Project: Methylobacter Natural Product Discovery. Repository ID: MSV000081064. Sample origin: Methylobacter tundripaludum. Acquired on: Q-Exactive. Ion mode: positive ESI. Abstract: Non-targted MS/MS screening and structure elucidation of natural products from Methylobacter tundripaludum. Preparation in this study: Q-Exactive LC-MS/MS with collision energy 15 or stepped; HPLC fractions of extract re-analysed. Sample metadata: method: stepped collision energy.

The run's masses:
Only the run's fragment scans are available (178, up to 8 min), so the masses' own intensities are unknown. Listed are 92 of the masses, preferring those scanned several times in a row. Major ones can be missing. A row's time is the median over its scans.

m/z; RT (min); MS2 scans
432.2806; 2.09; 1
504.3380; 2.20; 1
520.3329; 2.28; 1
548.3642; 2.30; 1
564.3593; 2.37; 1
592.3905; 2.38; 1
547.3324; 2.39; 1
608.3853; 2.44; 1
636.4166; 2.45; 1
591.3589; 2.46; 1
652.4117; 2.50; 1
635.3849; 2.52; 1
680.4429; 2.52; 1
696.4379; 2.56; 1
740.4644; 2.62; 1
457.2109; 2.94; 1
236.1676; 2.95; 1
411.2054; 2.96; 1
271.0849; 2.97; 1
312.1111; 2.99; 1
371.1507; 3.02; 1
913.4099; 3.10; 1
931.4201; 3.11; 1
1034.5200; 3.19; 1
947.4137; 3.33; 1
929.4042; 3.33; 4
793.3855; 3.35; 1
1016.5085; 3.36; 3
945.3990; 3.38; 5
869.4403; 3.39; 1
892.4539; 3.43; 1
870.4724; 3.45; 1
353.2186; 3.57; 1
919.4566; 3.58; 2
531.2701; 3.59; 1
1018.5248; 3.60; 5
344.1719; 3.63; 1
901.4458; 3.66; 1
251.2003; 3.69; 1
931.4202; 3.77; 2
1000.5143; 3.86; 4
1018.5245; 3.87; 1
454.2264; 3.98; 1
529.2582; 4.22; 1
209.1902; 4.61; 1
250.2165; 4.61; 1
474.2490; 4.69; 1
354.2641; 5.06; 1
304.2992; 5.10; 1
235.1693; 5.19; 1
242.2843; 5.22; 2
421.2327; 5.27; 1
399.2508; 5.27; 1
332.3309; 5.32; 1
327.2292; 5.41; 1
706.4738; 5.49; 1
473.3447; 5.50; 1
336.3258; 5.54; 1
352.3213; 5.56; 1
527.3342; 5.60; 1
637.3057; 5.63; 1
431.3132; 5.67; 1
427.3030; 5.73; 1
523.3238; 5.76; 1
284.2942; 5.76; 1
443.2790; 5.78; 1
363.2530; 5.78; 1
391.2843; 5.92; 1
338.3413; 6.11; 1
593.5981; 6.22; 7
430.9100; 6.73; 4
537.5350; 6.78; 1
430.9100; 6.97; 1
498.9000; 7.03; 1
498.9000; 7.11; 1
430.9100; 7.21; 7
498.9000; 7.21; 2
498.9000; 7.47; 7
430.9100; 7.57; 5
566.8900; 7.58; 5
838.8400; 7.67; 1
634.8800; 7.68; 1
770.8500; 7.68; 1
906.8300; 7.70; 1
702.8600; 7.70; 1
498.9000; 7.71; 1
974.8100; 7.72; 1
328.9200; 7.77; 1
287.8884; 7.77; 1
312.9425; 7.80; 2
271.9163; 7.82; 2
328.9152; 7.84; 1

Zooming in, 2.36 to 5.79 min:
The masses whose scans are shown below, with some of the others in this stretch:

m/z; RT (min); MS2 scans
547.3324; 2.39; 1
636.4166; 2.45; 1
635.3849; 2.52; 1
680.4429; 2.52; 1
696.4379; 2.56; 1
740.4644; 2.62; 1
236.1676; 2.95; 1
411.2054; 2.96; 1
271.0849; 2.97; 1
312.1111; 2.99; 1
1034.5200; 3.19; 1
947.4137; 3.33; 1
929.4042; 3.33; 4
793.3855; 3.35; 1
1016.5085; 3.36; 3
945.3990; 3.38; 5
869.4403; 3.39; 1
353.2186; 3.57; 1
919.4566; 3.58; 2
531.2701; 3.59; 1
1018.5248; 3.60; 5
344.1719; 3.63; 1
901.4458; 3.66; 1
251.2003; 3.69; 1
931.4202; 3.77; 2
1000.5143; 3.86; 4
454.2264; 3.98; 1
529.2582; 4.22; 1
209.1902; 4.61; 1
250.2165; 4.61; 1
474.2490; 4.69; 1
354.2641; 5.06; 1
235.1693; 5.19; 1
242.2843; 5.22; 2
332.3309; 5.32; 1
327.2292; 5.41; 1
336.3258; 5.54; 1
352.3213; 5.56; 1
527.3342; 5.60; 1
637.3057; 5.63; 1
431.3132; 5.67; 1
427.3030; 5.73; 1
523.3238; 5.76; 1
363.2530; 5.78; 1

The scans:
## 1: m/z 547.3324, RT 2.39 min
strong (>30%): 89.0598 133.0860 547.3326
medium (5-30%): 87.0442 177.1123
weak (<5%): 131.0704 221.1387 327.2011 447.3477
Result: Likely dodecaethylene glycol, OCCOCCOCCOCCOCCOCCOCCOCCOCCOCCOCCOCCO (C24H50O13, [M+H]+). Confidence 0.82. Class: Organooxygen compounds.
Peaks: 87.0442 C4H7O2+ | 89.0598 C4H9O2+ (piece *CCOCCO) | 133.0860 C6H13O3+ (piece *CCOCCOCCO) | 177.1123 C8H17O4+ (piece *CCOCCOCCOCCO) | 547.3326 precursor
Candidates for C24H50O13 [M+H]+, with the chance of each: dodecaethylene glycol, OCCOCCOCCOCCOCCOCCOCCOCCOCCOCCOCCOCCO (0.82) | not listed (0.18)

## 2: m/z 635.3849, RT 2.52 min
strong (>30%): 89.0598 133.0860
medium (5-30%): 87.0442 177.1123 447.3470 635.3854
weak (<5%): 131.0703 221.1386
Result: Likely HO-PEG14-OH, OCCOCCOCCOCCOCCOCCOCCOCCOCCOCCOCCOCCOCCOCCO (C28H58O15, [M+H]+). Confidence 0.83. Class: Organooxygen compounds.
Peaks: 87.0442 C4H7O2+ | 89.0598 C4H9O2+ (piece *CCOCCO) | 133.0860 C6H13O3+ (piece *CCOCCOCCO) | 177.1123 C8H17O4+ (piece *CCOCCOCCOCCO) | 221.1386 C10H21O5+ (piece *CCOCCOCCOCCOCCO) | 635.3854 precursor
Candidates for C28H58O15 [M+H]+, with the chance of each: HO-PEG14-OH, OCCOCCOCCOCCOCCOCCOCCOCCOCCOCCOCCOCCOCCOCCO (0.83) | not listed (0.17)

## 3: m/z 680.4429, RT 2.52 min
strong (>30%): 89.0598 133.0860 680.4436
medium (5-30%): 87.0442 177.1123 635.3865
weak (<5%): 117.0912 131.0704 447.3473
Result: Ion C30H66NO15+, likely [M+NH4]+ of C30H62O15; structure open. Confidence 0.87. Class: Organooxygen compounds.
Peaks: 87.0442 C4H7O2+ | 89.0598 C4H9O2+ | 131.0704 C6H11O3+ | 133.0860 C6H13O3+ | 177.1123 C8H17O4+ | 635.3865 C28H59O15+ (loss of C2H7N) | 680.4436 precursor
Candidates for C30H62O15 [M+NH4]+, with the chance of each: CCOCCOCCOCCOCCOCCOCCOCCOCCOCCOCCOCCOCCOCCOCCO (0.43) | OCCOCCOCCOCCOCCOCCOCCCCOCCOCCOCCOCCOCCOCCOCCO (0.17) | not listed (0.40)

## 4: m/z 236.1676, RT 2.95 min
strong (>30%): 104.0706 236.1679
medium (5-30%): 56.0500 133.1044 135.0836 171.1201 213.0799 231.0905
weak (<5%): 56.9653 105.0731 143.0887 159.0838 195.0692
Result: Candidate ion formulas, none certain: C11H26NO2S+, score 0.78. If right, neutral C11H25NO2S, [M+H]+. Under C11H26NO2S+: assigned ions: 171.1201 C10H19S+, 135.0836 C6H15OS+, 133.1044 C7H17S+, 104.0706 C4H10NO2+, 56.0500 C3H6N+. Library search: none.

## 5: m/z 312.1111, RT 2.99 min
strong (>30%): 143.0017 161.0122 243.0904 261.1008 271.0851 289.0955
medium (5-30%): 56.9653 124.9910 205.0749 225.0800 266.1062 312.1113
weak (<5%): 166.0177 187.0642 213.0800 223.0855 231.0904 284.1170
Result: Likely metal adduct ion. Confidence 0.71.

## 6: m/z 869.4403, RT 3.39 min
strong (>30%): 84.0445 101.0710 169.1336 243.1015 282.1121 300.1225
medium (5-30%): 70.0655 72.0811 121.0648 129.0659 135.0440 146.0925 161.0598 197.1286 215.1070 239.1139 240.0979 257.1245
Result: Low-mass fragments fit 169.1336 C9H17N2O+, 146.0925 C5H12N3O2+, 129.0659 C5H9N2O2+, 121.0648 C8H9O+, 101.0710 C4H9N2O+, 84.0445 C4H6NO+, 72.0811 C4H10N+, 70.0655 C4H8N+. Often a marker: 84.0445 (glutamate or glutamine fragment), 70.0655 (proline immonium); isomers are possible. No confident formula. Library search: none.

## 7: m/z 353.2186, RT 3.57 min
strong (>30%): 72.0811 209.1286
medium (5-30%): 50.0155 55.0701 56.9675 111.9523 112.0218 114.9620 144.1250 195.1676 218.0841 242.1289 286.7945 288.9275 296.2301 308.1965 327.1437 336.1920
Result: Precursor loses NH3 to 336.1920, CH3NO to 308.1965. Candidate ion formulas, none certain: C17H29N4O4+, score 0.85. If right, neutral C17H28N4O4, [M+H]+. Under C17H29N4O4+: assigned ions: 336.1920 C17H26N3O4+, 308.1965 C16H26N3O3+, 242.1289 C14H16N3O+, 209.1286 C11H17N2O2+, 72.0811 C4H10N+. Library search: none.

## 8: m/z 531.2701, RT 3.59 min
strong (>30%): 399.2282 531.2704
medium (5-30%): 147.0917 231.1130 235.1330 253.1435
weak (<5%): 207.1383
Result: Best ion formula, uncertain: C28H39N2O8+. Confidence 0.50.
Peaks: 147.0917 C9H11N2+ | 231.1130 C13H15N2O2+ | 235.1330 C14H19O3+ | 253.1435 C14H21O4+ | 399.2282 C23H31N2O4+ | 531.2704 precursor

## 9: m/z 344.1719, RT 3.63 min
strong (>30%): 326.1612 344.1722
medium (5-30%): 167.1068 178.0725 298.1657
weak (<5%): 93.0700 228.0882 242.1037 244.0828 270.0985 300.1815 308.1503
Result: Best ion formula, uncertain: C17H22N5O3+. Confidence 0.53.
Peaks: 167.1068 C10H15O2+ | 178.0725 C7H8N5O+ | 228.0882 C11H10N5O+ | 298.1657 C16H20N5O+ (loss of CH2O2) | 326.1612 C17H20N5O2+ (loss of H2O) | 344.1722 precursor

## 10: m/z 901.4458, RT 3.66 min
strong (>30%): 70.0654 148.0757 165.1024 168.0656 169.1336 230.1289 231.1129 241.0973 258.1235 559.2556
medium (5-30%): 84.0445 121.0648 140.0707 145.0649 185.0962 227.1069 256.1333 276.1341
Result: Low-mass fragments fit 169.1336 C9H17N2O+, 168.0656 C8H10NO3+, 165.1024 C9H13N2O+, 140.0707 C7H10NO2+, 121.0648 C8H9O+, 84.0445 C4H6NO+, 70.0654 C4H8N+. Often a marker: 84.0445 (glutamate or glutamine fragment), 70.0654 (proline immonium); isomers are possible. No confident formula. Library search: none.

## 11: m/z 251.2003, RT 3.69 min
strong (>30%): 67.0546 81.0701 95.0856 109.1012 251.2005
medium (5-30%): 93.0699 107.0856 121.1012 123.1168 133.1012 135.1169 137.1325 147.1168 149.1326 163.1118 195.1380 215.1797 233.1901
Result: Ion formula C16H27O2+; adduct and structure open. Confidence 1.00. Class: Fatty Acyls.
Peaks: 67.0546 C5H7+ | 81.0701 C6H9+ | 93.0699 C7H9+ | 95.0856 C7H11+ | 107.0856 C8H11+ | 109.1012 C8H13+ | 121.1012 C9H13+ | 123.1168 C9H15+ | 133.1012 C10H13+ | 135.1169 C10H15+ | 137.1325 C10H17+ | 147.1168 C11H15+ | 149.1326 C11H17+ | 163.1118 C11H15O+ (loss of C5H12O) | 195.1380 C12H19O2+ (loss of C4H8) | 215.1797 C16H23+ (loss of 2 H2O) | 233.1901 C16H25O+ (loss of H2O) | 251.2005 precursor

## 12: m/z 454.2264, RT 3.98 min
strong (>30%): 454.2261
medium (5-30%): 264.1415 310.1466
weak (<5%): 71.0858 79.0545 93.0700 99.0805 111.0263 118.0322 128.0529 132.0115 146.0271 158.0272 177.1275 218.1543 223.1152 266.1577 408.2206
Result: Precursor loses CH2O2 to 408.2206. Candidate ion formulas, none certain: C23H36NO6S+, score 0.68. If right, neutral C23H35NO6S, [M+H]+. Under C23H36NO6S+: fragments: 408.2206 C22H34NO4S+, 310.1466 C16H24NO3S+, 266.1577 C15H24NOS+, 264.1415 C15H22NOS+, 223.1152 C13H19OS+, 218.1543 C14H20NO+, 177.1275 C12H17O+, 158.0272 C6H8NO2S+, 146.0271 C5H8NO2S+, 132.0115 C4H6NO2S+, 128.0529 C6H10NS+, 118.0322 C4H8NOS+, 111.0263 C6H7S+, 99.0805 C6H11O+, 93.0700 C7H9+, 79.0545 C6H7+, 71.0858 C5H11+. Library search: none.

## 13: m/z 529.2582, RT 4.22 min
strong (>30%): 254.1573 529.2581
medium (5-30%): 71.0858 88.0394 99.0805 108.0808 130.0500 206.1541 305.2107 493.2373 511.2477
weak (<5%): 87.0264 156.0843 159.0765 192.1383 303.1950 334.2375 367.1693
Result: Precursor loses H2O to 511.2477, 2 H2O to 493.2373. Low-mass fragments fit 159.0765 C6H11N2O3+, 130.0500 C5H8NO3+, 108.0808 C7H10N+, 99.0805 C6H11O+, 88.0394 C3H6NO2+, 71.0858 C5H11+. Candidate ion formulas, none certain: C25H41N2O8S+, score 0.50. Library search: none.

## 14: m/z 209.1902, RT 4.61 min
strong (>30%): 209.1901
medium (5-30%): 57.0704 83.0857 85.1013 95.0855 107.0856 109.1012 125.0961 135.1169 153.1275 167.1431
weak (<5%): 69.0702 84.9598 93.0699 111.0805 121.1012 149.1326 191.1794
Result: Ion formula C14H25O+; adduct and structure open. Confidence 1.00.
Peaks: 57.0704 C4H9+ | 69.0702 C5H9+ | 83.0857 C6H11+ | 85.1013 C6H13+ | 93.0699 C7H9+ | 95.0855 C7H11+ | 107.0856 C8H11+ | 109.1012 C8H13+ | 111.0805 C7H11O+ (loss of C7H14) | 121.1012 C9H13+ (loss of C5H12O) | 125.0961 C8H13O+ (loss of C6H12) | 135.1169 C10H15+ (loss of C4H10O) | 149.1326 C11H17+ (loss of C3H8O) | 153.1275 C10H17O+ (loss of C4H8) | 167.1431 C11H19O+ (loss of C3H6) | 191.1794 C14H23+ (loss of H2O) | 209.1901 precursor

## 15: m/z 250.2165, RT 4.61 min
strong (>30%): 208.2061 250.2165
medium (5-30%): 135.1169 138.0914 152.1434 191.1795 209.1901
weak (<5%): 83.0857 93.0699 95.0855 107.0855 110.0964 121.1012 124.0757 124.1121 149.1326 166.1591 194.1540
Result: Ion formula C16H28NO+; adduct and structure open. Confidence 0.99.
Peaks: 83.0857 C6H11+ | 107.0855 C8H11+ | 121.1012 C9H13+ | 124.0757 C7H10NO+ | 135.1169 C10H15+ | 138.0914 C8H12NO+ | 149.1326 C11H17+ | 152.1434 C10H18N+ (loss of C6H10O) | 191.1795 C14H23+ (loss of C2H5NO) | 194.1540 C12H20NO+ (loss of C4H8) | 208.2061 C14H26N+ (loss of C2H2O) | 209.1901 C14H25O+ (loss of C2H3N) | 250.2165 precursor

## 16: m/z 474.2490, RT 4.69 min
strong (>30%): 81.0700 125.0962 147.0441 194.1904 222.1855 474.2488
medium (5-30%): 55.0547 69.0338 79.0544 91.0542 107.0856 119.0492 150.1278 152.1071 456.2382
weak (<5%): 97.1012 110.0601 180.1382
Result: Ion C26H36NO7+, likely [M+H]+ of C26H35NO7; structure open. Confidence 0.74.
Peaks: 55.0547 C4H7+ | 69.0338 C4H5O+ | 79.0544 C6H7+ | 81.0700 C6H9+ | 91.0542 C7H7+ | 97.1012 C7H13+ | 107.0856 C8H11+ | 110.0601 C6H8NO+ | 119.0492 C8H7O+ | 125.0962 C8H13O+ | 147.0441 C9H7O2+ | 150.1278 C10H16N+ | 152.1071 C9H14NO+ | 180.1382 C11H18NO+ | 194.1904 C13H24N+ | 222.1855 C14H24NO+ | 456.2382 C26H34NO6+ (loss of H2O) | 474.2488 precursor

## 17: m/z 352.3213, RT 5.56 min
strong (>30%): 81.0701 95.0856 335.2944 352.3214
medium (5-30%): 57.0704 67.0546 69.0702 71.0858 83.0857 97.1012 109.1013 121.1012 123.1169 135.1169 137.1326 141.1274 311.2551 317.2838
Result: Tentatively the lipid FA 22:3 (C22H38O2, [M+NH4]+). Confidence 0.54.
Peaks: 57.0704 C4H9+ | 67.0546 C5H7+ | 69.0702 C5H9+ | 71.0858 C5H11+ | 81.0701 C6H9+ | 83.0857 C6H11+ | 95.0856 C7H11+ | 97.1012 C7H13+ | 109.1013 C8H13+ | 121.1012 C9H13+ | 123.1169 C9H15+ | 135.1169 C10H15+ | 137.1326 C10H17+ | 141.1274 C9H17O+ | 317.2838 C22H37O+ (loss of H2O + NH3) | 335.2944 C22H39O2+ (loss of NH3) | 352.3214 precursor

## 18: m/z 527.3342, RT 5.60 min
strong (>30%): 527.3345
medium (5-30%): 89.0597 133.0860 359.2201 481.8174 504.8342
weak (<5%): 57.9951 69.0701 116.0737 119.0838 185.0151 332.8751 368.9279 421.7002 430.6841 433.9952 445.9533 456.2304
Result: Best ion formula, uncertain: C30H48NaO6+. Confidence 0.77.
Peaks: 69.0701 C5H9+ | 527.3345 precursor

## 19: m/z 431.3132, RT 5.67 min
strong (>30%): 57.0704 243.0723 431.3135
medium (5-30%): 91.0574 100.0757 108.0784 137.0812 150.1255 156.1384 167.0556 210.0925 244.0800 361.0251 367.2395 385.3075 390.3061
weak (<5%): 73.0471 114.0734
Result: Low-mass fragments fit 156.1384 C9H18NO+, 100.0757 C5H10NO+, 57.0704 C4H9+. No confident formula. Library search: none.

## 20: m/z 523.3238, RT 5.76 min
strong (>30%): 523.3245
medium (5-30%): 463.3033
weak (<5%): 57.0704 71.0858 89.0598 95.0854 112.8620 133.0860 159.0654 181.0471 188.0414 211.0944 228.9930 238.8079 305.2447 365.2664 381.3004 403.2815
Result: Ion C27H48NaO8+, likely [M+Na]+ of C27H48O8; structure open. Confidence 0.94.
Peaks: 57.0704 C4H9+ | 71.0858 C5H11+ | 95.0854 C7H11+ | 159.0654 C7H11O4+ | 181.0471 C7H10NaO4+ | 211.0944 C9H16NaO4+ | 305.2447 C18H34NaO2+ | 365.2664 C20H38NaO4+ | 381.3004 C23H41O4+ | 403.2815 C23H40NaO4+ | 463.3033 C25H44NaO6+ (loss of C2H4O2) | 523.3245 precursor

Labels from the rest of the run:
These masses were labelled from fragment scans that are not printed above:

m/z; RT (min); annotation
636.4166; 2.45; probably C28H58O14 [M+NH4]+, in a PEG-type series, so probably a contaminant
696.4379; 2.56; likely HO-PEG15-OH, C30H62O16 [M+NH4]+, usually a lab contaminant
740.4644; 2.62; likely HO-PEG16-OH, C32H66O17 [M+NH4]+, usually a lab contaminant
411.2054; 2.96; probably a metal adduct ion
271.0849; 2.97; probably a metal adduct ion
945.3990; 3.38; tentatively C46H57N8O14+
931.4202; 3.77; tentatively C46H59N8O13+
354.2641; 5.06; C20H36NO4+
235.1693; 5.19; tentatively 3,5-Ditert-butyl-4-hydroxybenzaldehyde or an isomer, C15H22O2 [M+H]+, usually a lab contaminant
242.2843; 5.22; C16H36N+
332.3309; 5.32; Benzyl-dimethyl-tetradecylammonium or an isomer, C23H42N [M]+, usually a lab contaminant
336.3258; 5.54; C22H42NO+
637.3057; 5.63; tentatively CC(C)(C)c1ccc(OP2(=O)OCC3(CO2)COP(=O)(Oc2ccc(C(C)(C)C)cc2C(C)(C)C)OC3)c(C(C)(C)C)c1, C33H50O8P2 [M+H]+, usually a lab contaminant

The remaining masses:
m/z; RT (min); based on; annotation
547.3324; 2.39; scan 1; likely dodecaethylene glycol, C24H50O13 [M+H]+, usually a lab contaminant
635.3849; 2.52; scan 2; likely HO-PEG14-OH, C28H58O15 [M+H]+, usually a lab contaminant
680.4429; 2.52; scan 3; probably C30H62O15 [M+NH4]+, in a PEG-type series, so probably a contaminant
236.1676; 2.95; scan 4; unknown
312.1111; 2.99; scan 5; probably a metal adduct ion
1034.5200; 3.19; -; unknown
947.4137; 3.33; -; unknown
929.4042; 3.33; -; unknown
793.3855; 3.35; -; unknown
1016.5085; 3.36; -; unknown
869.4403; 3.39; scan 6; unknown
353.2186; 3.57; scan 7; unknown
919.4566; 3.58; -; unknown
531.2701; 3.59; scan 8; tentatively C28H39N2O8+
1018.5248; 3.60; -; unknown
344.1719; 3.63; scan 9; tentatively C17H22N5O3+
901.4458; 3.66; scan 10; unknown
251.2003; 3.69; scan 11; C16H27O2+
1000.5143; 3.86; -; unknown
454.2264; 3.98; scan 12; unknown
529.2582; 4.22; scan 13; unknown
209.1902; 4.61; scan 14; C14H25O+
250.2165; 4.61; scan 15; C16H28NO+
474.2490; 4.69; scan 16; probably C26H35NO7 [M+H]+
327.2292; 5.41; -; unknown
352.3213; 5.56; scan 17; tentatively FA 22:3, C22H38O2 [M+NH4]+
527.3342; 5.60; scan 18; tentatively C30H48NaO6+
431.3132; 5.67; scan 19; unknown
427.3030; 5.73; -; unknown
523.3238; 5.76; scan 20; probably C27H48O8 [M+Na]+
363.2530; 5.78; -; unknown